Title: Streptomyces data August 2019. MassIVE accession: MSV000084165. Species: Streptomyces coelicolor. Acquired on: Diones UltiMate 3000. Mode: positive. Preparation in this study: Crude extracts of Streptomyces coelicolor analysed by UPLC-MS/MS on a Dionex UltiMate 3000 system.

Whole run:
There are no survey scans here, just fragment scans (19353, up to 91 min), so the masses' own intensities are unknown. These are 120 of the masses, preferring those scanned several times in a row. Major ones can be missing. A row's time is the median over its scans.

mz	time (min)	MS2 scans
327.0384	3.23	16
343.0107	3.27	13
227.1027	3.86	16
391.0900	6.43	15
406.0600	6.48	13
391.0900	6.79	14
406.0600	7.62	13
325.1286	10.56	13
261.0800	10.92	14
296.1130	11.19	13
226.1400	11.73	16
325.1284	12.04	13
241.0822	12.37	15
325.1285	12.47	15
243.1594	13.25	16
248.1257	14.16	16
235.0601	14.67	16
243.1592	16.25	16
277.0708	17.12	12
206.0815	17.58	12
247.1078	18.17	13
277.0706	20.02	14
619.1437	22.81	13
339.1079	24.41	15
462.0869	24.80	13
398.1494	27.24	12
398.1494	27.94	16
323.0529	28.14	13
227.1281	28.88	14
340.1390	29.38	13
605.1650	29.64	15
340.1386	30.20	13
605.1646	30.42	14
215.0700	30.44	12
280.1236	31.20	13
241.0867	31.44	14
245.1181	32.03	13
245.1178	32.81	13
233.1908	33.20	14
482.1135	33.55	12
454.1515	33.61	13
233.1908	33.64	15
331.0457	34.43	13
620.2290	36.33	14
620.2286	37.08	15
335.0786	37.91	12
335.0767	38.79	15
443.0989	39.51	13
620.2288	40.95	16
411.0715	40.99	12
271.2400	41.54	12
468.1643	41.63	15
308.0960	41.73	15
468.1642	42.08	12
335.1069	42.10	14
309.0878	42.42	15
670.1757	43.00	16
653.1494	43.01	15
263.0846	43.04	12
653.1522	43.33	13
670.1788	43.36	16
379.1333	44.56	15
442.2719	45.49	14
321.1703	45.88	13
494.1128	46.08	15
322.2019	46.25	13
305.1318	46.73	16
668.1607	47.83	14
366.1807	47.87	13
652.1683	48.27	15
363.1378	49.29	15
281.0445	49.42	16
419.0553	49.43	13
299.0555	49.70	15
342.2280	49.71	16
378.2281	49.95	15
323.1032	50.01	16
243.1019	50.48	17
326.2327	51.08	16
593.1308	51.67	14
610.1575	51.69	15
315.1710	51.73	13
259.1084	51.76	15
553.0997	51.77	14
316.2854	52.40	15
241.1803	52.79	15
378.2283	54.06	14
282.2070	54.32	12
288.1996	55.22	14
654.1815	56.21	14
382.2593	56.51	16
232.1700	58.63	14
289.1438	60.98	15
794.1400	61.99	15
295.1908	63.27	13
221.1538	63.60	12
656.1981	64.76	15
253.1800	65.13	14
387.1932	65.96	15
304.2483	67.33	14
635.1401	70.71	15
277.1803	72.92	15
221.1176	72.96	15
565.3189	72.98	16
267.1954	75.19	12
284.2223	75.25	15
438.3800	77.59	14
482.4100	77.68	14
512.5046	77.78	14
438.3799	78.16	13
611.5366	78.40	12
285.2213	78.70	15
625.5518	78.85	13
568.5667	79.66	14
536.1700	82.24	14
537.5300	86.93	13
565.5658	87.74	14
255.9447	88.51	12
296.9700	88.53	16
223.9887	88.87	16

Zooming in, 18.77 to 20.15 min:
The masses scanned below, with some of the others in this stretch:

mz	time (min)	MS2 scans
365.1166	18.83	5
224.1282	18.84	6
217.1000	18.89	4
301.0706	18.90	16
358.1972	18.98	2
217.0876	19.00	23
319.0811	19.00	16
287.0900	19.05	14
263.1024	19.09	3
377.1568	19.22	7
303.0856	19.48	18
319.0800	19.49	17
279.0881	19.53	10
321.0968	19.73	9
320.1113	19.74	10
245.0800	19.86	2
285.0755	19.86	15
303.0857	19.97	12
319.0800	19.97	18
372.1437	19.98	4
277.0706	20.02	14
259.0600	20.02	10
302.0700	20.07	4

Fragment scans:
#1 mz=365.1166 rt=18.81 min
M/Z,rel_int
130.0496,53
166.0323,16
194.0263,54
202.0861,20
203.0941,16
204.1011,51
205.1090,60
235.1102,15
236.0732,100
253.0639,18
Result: Tentative composition C17H21N2O5S+.
Peaks:
130.0496 = C5H8NO3+
166.0323 = C8H8NOS+
194.0263 = C9H8NO2S+
202.0861 = C12H12NO2+
203.0941 = C12H13NO2+•
204.1011 = C12H14NO2+
205.1090 = C12H15NO2+•
236.0732 = C12H14NO2S+
253.0639 = C11H13N2O3S+

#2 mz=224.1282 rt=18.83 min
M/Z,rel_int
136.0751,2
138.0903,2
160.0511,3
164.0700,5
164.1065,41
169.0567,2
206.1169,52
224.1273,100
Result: The ion is C12H18NO3+.
Peaks:
164.0700 = C9H10NO2+ loss of C3H8O
164.1065 = C10H14NO+ loss of C2H4O2
206.1169 = C12H16NO2+ loss of H2O
224.1273 = C12H18NO3+ (precursor)

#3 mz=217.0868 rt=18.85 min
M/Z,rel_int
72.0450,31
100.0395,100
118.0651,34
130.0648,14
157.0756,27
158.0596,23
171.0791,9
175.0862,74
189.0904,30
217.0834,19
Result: Tentative composition C13H13O3+. This scan alone may not settle the call. Much of the strong signal is not assigned to this ion.

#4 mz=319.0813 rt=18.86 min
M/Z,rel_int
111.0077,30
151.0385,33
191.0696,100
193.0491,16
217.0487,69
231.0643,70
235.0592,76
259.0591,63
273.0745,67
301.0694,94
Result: Ion C16H15O7+, likely [M+H]+ of C16H14O7; structure open.
Chance of each structure for C16H14O7 [M+H]+:
SEK-4b, Cc1cc(O)cc2c1C(=O)CC(O)(Cc1cc(O)cc(=O)o1)O2 19%
none of these 81%
Peaks:
111.0077 = C5H3O3+
151.0385 = C8H7O3+
191.0696 = C11H11O3+
193.0491 = C10H9O4+
217.0487 = C12H9O4+
231.0643 = C13H11O4+ loss of C3H4O3
235.0592 = C12H11O5+ loss of C4H4O2
259.0591 = C14H11O5+ loss of C2H4O2
273.0745 = C15H13O5+ loss of CH2O2
301.0694 = C16H13O6+ loss of H2O

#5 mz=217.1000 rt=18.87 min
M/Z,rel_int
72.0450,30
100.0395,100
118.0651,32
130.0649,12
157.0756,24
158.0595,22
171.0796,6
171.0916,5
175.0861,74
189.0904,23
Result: By mass alone: 100.0395 C4H6NO2+, 72.0450 C3H6NO+. Formula: undetermined. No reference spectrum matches.

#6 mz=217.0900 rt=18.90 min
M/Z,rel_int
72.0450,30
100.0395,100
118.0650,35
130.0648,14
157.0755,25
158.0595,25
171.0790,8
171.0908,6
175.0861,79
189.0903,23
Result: Formula: undetermined. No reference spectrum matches.

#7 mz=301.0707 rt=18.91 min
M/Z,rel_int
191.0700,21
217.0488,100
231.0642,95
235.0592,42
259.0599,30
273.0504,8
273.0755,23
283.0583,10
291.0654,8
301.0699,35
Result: The ion is C16H13O6+.
Peaks:
217.0488 = C12H9O4+ loss of C4H4O2
231.0642 = C13H11O4+ loss of C3H2O2
235.0592 = C12H11O5+ loss of C4H2O
259.0599 = C14H11O5+ loss of C2H2O
273.0755 = C15H13O5+ loss of CO
283.0583 = C16H11O5+ loss of H2O
301.0699 = C16H13O6+ (precursor)

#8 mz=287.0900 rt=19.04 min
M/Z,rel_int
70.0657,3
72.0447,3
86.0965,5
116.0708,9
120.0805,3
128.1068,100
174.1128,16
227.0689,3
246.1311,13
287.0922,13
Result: By mass alone: 116.0708 C5H10NO2+. Formula: undetermined. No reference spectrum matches.

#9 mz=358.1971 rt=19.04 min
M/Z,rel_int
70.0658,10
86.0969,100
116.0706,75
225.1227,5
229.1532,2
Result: Ion C16H28N3O6+, likely [M+H]+ of C16H27N3O6; structure open. Class: Carboxylic acids and derivatives.
Chance of each structure for C16H27N3O6 [M+H]+:
CCC(C)C(NC(=O)C(CO)NC(C)=O)C(=O)N1CCCC1C(=O)O (in silico) 12%
none of these 88%
Peaks:
70.0658 = C4H8N+
86.0969 = C5H12N+
116.0706 = C5H10NO2+
225.1227 = C11H17N2O3+

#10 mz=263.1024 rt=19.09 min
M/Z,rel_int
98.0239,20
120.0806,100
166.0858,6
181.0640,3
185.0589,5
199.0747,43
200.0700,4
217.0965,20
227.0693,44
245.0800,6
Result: Ion C13H15N2O4+, likely [M+H]+ of C13H14N2O4; structure open. Class: Carboxylic acids and derivatives.
Chance of each structure for C13H14N2O4 [M+H]+:
NC(=O)C=CC(=O)NC(Cc1ccccc1)C(=O)O (in silico) 16%
none of these 84%
Peaks:
98.0239 = C4H4NO2+
120.0806 = C8H10N+
166.0858 = C9H12NO2+ loss of C4H3NO2
185.0589 = C12H9O2+ loss of CH6N2O2
217.0965 = C12H13N2O2+ loss of CH2O2

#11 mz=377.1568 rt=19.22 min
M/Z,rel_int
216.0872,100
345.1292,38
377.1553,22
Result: [M+H]+ of C16H20N6O5; a weak lead is COC(=O)NC(CCc1c(C)nc2n(C)c3nc[nH]c3c(=O)n12)C(=O)OC or something close to it.
Chance of each structure for C16H20N6O5 [M+H]+:
COC(=O)NC(CCc1c(C)nc2n(C)c3nc[nH]c3c(=O)n12)C(=O)OC 43%
none of these 57%
Peaks:
345.1292 = C15H17N6O4+ loss of CH4O
377.1553 = C16H21N6O5+ (precursor)

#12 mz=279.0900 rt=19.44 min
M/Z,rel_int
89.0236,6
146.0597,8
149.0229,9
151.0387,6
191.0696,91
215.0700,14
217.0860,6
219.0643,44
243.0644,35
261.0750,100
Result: Probably not a sample metabolite as such: calcium adduct ion, CaC13H19O4+.

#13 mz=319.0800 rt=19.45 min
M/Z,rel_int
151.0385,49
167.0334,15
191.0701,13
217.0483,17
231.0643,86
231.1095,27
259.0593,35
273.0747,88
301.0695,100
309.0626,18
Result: Ion C16H15O7+, likely [M+H]+ of C16H14O7; structure open.
Chance of each structure for C16H14O7 [M+H]+:
SEK-4b, Cc1cc(O)cc2c1C(=O)CC(O)(Cc1cc(O)cc(=O)o1)O2 19%
none of these 81%
Peaks:
151.0385 = C8H7O3+
167.0334 = C8H7O4+
191.0701 = C11H11O3+
217.0483 = C12H9O4+
231.0643 = C13H11O4+ loss of C3H4O3
259.0593 = C14H11O5+ loss of C2H4O2
273.0747 = C15H13O5+ loss of CH2O2
301.0695 = C16H13O6+ loss of H2O

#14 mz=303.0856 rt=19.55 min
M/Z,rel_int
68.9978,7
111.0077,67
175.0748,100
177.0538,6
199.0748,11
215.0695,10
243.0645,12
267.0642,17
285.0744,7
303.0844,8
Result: Ion C16H15O6+, likely [M+H]+ of C16H14O6; structure open.
Chance of each structure for C16H14O6 [M+H]+:
CC1(O)CC(=O)c2c(Cc3cc(O)cc(=O)o3)cccc2O1 16%
EM18, CC1(O)CC(=O)c2c(O)cccc2C1c1cc(=O)cc(O)o1 14%
Mutactin, Cc1cc(O)c2c(c1-c1cc(=O)cc(O)o1)CC(O)CC2=O 5%
Cc1cccc2c1C(=O)CC(O)(Cc1cc(=O)cc(O)o1)O2 (in silico) 3%
none of these 62%
Peaks:
68.9978 = C3HO2+
111.0077 = C5H3O3+
175.0748 = C11H11O2+
177.0538 = C10H9O3+
199.0748 = C13H11O2+
215.0695 = C13H11O3+ loss of C3H4O3
243.0645 = C14H11O4+ loss of C2H4O2
267.0642 = C16H11O4+ loss of 2 H2O
285.0744 = C16H13O5+ loss of H2O
303.0844 = C16H15O6+ (precursor)

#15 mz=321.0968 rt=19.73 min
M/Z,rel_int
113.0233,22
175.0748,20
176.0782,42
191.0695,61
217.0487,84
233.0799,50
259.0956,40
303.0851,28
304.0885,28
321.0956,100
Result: Ion C16H17O7+, likely [M+H]+ of C16H16O7; structure open.
Peaks:
113.0233 = C5H5O3+
175.0748 = C11H11O2+
191.0695 = C11H11O3+
217.0487 = C12H9O4+
233.0799 = C13H13O4+ loss of C3H4O3
259.0956 = C15H15O4+ loss of CH2O3
303.0851 = C16H15O6+ loss of H2O
321.0956 = C16H17O7+ (precursor)

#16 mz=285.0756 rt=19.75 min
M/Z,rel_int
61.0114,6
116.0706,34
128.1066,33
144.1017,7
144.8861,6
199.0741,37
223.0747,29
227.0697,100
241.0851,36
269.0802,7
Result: Tentative composition C16H13O5+.
Peaks:
199.0741 = C13H11O2+ loss of C3H2O3
223.0747 = C15H11O2+ loss of CH2O3
227.0697 = C14H11O3+ loss of C2H2O2
241.0851 = C15H13O3+ loss of CO2

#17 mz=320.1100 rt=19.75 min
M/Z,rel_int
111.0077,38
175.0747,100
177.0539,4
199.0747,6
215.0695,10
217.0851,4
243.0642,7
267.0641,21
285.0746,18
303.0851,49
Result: By mass alone: 111.0077 C5H3O3+. Ranked ion formulas (unconfirmed): C14H19NNaO6+ 0.19. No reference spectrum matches.

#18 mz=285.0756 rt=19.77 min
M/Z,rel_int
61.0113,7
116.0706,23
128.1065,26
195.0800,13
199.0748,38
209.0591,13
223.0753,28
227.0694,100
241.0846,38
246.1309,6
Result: Tentative composition C16H13O5+.
Peaks:
195.0800 = C14H11O+ loss of C2H2O4
199.0748 = C13H11O2+ loss of C3H2O3
209.0591 = C14H9O2+ loss of C2H4O3
223.0753 = C15H11O2+ loss of CH2O3
227.0694 = C14H11O3+ loss of C2H2O2
241.0846 = C15H13O3+ loss of CO2

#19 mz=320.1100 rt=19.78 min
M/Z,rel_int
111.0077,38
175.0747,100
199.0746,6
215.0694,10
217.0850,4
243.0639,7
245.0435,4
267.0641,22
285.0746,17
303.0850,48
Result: By mass alone: 111.0077 C5H3O3+. Ranked ion formulas (unconfirmed): C14H19NNaO6+ 0.17. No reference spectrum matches.

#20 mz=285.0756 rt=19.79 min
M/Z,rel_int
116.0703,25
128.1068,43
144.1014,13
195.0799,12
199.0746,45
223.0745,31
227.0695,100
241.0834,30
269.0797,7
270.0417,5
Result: Tentative composition C16H13O5+.
Peaks:
195.0799 = C14H11O+ loss of C2H2O4
199.0746 = C13H11O2+ loss of C3H2O3
223.0745 = C15H11O2+ loss of CH2O3
227.0695 = C14H11O3+ loss of C2H2O2

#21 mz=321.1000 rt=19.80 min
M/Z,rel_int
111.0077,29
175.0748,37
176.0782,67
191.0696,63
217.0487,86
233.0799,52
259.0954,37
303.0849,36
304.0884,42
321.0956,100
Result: By mass alone: 111.0077 C5H3O3+. Formula: undetermined. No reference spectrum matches.

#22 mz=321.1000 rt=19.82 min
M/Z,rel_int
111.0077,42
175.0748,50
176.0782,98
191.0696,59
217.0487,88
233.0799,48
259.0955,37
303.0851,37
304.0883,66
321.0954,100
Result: By mass alone: 111.0077 C5H3O3+. Formula: undetermined. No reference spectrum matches.

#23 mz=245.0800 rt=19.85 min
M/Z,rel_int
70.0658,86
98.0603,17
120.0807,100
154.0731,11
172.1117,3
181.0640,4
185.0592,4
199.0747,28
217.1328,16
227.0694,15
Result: Losses from the precursor: H2O to 227.0694, CH2O2 to 199.0747. By mass alone: 98.0603 C5H8NO+, 70.0658 C4H8N+. Often a marker: 70.0658 (proline immonium); isomers are possible. Ranked ion formulas (unconfirmed): C9H14ClN4O2+ 0.22; C8H14N4O3P+ 0.11. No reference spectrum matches.

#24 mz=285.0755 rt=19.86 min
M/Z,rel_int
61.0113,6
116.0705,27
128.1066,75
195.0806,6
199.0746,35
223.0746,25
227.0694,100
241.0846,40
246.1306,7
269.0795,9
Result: Tentative composition C16H13O5+.
Peaks:
195.0806 = C14H11O+ loss of C2H2O4
199.0746 = C13H11O2+ loss of C3H2O3
223.0746 = C15H11O2+ loss of CH2O3
227.0694 = C14H11O3+ loss of C2H2O2
241.0846 = C15H13O3+ loss of CO2

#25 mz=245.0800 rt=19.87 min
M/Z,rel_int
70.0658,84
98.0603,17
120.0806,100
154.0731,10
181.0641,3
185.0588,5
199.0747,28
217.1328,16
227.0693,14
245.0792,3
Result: Losses from the precursor: H2O to 227.0693, CH2O2 to 199.0747. By mass alone: 98.0603 C5H8NO+, 70.0658 C4H8N+. Often a marker: 70.0658 (proline immonium); isomers are possible. Ranked ion formulas (unconfirmed): C9H14ClN4O2+ 0.22; C8H14N4O3P+ 0.09. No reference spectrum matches.

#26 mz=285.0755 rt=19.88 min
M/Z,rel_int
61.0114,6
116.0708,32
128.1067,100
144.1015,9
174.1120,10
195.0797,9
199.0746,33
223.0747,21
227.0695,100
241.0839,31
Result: The ion is C16H13O5+. This scan alone may not settle the call.

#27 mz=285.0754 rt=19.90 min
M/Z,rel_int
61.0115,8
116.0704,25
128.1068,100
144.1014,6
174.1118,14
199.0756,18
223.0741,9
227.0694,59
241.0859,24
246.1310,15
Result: The ion is C16H13O5+. This scan alone may not settle the call. Much of the strong signal is not assigned to this ion.

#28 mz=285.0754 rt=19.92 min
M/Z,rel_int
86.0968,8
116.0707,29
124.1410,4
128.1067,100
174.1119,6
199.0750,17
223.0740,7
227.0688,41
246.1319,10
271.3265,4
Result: The ion is C16H13O5+. This scan alone may not settle the call. Much of the strong signal is not assigned to this ion.

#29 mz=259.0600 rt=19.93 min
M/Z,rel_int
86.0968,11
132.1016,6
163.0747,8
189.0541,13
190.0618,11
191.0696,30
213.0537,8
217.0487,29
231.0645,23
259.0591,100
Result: Losses from the precursor: CO to 231.0645, C2H2O to 217.0487, CH2O2 to 213.0537. Formula: undetermined. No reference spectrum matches.

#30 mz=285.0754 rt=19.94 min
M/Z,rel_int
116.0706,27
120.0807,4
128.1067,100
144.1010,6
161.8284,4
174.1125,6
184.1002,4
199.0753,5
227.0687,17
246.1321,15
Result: The ion is C16H13O5+. This scan alone may not settle the call. Much of the strong signal is not assigned to this ion.

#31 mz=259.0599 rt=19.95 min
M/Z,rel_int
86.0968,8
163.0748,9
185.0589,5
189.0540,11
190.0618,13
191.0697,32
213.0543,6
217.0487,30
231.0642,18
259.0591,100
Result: Losses from the precursor: CO to 231.0642, C2H2O to 217.0487, CH2O2 to 213.0543, C2H2O3 to 185.0589. Formula: undetermined. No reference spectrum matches.

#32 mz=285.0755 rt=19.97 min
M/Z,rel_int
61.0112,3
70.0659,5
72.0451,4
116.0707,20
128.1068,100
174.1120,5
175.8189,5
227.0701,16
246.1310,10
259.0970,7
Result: Tentative composition C16H13O5+. This scan alone may not settle the call. Much of the strong signal is not assigned to this ion.

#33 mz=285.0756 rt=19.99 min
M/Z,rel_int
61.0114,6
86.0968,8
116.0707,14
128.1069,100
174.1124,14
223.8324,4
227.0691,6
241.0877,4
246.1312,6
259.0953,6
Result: Tentative composition C16H13O5+. This scan alone may not settle the call. Much of the strong signal is not assigned to this ion.

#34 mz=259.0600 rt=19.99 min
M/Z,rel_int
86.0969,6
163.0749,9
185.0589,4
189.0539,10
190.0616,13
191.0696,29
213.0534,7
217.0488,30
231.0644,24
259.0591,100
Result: Formula only (level 4): ion C14H11O5+; adduct uncertain.
Peaks:
185.0589 = C12H9O2+ loss of C2H2O3
189.0539 = C11H9O3+ loss of C3H2O2
190.0616 = C11H10O3+•
213.0534 = C13H9O3+ loss of CH2O2
217.0488 = C12H9O4+ loss of C2H2O
231.0644 = C13H11O4+ loss of CO
259.0591 = C14H11O5+ (precursor)

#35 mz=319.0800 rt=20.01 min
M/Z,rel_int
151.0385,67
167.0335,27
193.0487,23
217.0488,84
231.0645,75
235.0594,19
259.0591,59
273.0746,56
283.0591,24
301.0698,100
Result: Tentative composition C16H15O7+.
Peaks:
151.0385 = C8H7O3+
167.0335 = C8H7O4+
193.0487 = C10H9O4+
217.0488 = C12H9O4+
231.0645 = C13H11O4+ loss of C3H4O3
235.0594 = C12H11O5+ loss of C4H4O2
259.0591 = C14H11O5+ loss of C2H4O2
273.0746 = C15H13O5+ loss of CH2O2
283.0591 = C16H11O5+ loss of 2 H2O
301.0698 = C16H13O6+ loss of H2O

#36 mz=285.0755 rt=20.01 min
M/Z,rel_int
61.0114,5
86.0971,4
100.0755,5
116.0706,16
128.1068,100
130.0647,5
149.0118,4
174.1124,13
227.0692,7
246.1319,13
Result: Tentative composition C16H13O5+. This scan alone may not settle the call. Much of the strong signal is not assigned to this ion.

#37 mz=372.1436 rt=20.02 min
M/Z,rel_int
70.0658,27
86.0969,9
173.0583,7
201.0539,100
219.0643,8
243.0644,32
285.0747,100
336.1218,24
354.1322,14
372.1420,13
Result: Ion C20H22NO6+, likely [M+H]+ of C20H21NO6; structure open.
Peaks:
70.0658 = C4H8N+
86.0969 = C5H12N+
201.0539 = C12H9O3+
219.0643 = C12H11O4+
243.0644 = C14H11O4+
285.0747 = C16H13O5+ loss of C4H9NO
336.1218 = C20H18NO4+ loss of 2 H2O
354.1322 = C20H20NO5+ loss of H2O
372.1420 = C20H22NO6+ (precursor)

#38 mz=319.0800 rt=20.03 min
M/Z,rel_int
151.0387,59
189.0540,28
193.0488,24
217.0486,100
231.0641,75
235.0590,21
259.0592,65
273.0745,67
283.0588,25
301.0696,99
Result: Tentative composition C16H15O7+.
Peaks:
151.0387 = C8H7O3+
189.0540 = C11H9O3+
193.0488 = C10H9O4+
217.0486 = C12H9O4+
231.0641 = C13H11O4+ loss of C3H4O3
235.0590 = C12H11O5+ loss of C4H4O2
259.0592 = C14H11O5+ loss of C2H4O2
273.0745 = C15H13O5+ loss of CH2O2
283.0588 = C16H11O5+ loss of 2 H2O
301.0696 = C16H13O6+ loss of H2O

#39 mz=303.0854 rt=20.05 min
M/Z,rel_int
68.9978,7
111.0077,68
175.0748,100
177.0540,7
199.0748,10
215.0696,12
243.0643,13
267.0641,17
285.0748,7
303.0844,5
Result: Ion C16H15O6+, likely [M+H]+ of C16H14O6; structure open.
Chance of each structure for C16H14O6 [M+H]+:
CC1(O)CC(=O)c2c(Cc3cc(O)cc(=O)o3)cccc2O1 16%
EM18, CC1(O)CC(=O)c2c(O)cccc2C1c1cc(=O)cc(O)o1 14%
Mutactin, Cc1cc(O)c2c(c1-c1cc(=O)cc(O)o1)CC(O)CC2=O 5%
Cc1cccc2c1C(=O)CC(O)(Cc1cc(=O)cc(O)o1)O2 (in silico) 3%
none of these 62%
Peaks:
68.9978 = C3HO2+
111.0077 = C5H3O3+
175.0748 = C11H11O2+
177.0540 = C10H9O3+
199.0748 = C13H11O2+
215.0696 = C13H11O3+ loss of C3H4O3
243.0643 = C14H11O4+ loss of C2H4O2
267.0641 = C16H11O4+ loss of 2 H2O
285.0748 = C16H13O5+ loss of H2O
303.0844 = C16H15O6+ (precursor)

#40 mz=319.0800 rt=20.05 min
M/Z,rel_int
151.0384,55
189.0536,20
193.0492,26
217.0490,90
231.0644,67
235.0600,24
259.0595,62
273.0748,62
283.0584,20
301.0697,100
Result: Tentative composition C16H15O7+.
Peaks:
151.0384 = C8H7O3+
189.0536 = C11H9O3+
193.0492 = C10H9O4+
217.0490 = C12H9O4+
231.0644 = C13H11O4+ loss of C3H4O3
235.0600 = C12H11O5+ loss of C4H4O2
259.0595 = C14H11O5+ loss of C2H4O2
273.0748 = C15H13O5+ loss of CH2O2
283.0584 = C16H11O5+ loss of 2 H2O
301.0697 = C16H13O6+ loss of H2O

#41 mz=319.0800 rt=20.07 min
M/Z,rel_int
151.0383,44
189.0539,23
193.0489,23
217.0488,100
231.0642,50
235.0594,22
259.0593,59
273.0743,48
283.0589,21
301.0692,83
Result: Tentative composition C16H15O7+.
Peaks:
151.0383 = C8H7O3+
189.0539 = C11H9O3+
193.0489 = C10H9O4+
217.0488 = C12H9O4+
231.0642 = C13H11O4+ loss of C3H4O3
235.0594 = C12H11O5+ loss of C4H4O2
259.0593 = C14H11O5+ loss of C2H4O2
273.0743 = C15H13O5+ loss of CH2O2
283.0589 = C16H11O5+ loss of 2 H2O
301.0692 = C16H13O6+ loss of H2O

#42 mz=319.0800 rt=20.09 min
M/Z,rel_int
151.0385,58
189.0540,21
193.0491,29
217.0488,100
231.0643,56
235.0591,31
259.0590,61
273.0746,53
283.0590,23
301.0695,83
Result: Tentative composition C16H15O7+.
Peaks:
151.0385 = C8H7O3+
189.0540 = C11H9O3+
193.0491 = C10H9O4+
217.0488 = C12H9O4+
231.0643 = C13H11O4+ loss of C3H4O3
235.0591 = C12H11O5+ loss of C4H4O2
259.0590 = C14H11O5+ loss of C2H4O2
273.0746 = C15H13O5+ loss of CH2O2
283.0590 = C16H11O5+ loss of 2 H2O
301.0695 = C16H13O6+ loss of H2O

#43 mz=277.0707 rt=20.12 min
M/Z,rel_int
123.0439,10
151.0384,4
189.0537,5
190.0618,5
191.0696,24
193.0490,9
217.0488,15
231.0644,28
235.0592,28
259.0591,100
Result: Ion C14H13O6+, likely [M+H]+ of C14H12O6; structure open.
Chance of each structure for C14H12O6 [M+H]+:
CC(=O)c1c(O)cc(O)cc1Cc1cc(O)cc(=O)o1 24%
none of these 76%
Peaks:
123.0439 = C7H7O2+
189.0537 = C11H9O3+ loss of C3H4O3
191.0696 = C11H11O3+ loss of C3H2O3
193.0490 = C10H9O4+ loss of C4H4O2
217.0488 = C12H9O4+ loss of C2H4O2
231.0644 = C13H11O4+ loss of CH2O2
235.0592 = C12H11O5+ loss of C2H2O
259.0591 = C14H11O5+ loss of H2O

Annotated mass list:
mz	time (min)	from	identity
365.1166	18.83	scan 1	tentatively C17H21N2O5S+
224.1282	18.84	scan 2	C12H18NO3+
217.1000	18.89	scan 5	not assigned
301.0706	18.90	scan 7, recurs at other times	C16H13O6+ (perhaps background, or a peak's tail)
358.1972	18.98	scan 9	probably C16H27N3O6 [M+H]+
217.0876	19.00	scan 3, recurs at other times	tentatively C13H13O3+ (the spectrum may be mixed) (perhaps background, or a peak's tail)
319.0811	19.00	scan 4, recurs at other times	probably C16H14O7 [M+H]+ (perhaps background, or a peak's tail)
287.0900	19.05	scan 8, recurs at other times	not assigned (perhaps background, or a peak's tail)
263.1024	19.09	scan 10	probably C13H14N2O4 [M+H]+
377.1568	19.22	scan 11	tentatively COC(=O)NC(CCc1c(C)nc2n(C)c3nc[nH]c3c(=O)n12)C(=O)OC or an isomer, C16H20N6O5 [M+H]+
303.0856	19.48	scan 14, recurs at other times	probably C16H14O6 [M+H]+ (perhaps background, or a peak's tail)
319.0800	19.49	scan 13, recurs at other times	probably C16H14O7 [M+H]+ (perhaps background, or a peak's tail)
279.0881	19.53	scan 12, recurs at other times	probably a calcium adduct ion (perhaps background, or a peak's tail)
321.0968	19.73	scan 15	probably C16H16O7 [M+H]+
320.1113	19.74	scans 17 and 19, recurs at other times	not assigned (perhaps background, or a peak's tail)
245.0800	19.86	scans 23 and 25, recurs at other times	not assigned (perhaps background, or a peak's tail)
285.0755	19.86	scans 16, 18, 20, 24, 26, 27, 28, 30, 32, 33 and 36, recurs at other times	tentatively C16H13O5+ (perhaps background, or a peak's tail)
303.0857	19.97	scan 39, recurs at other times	probably C16H14O6 [M+H]+ (perhaps background, or a peak's tail)
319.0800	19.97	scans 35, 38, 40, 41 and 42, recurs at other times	tentatively C16H15O7+ (perhaps background, or a peak's tail)
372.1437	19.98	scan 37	probably C20H21NO6 [M+H]+
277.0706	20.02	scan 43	probably C14H12O6 [M+H]+
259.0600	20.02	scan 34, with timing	probably [M+H-H2O]+ of the molecule that gives 277.0706 (C14H12O6)
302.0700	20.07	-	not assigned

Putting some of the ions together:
- At 20.02 min, 2 masses probably come from one molecule, C14H12O6: 277.0706 [M+H]+ and 259.0600 [M+H-H2O]+.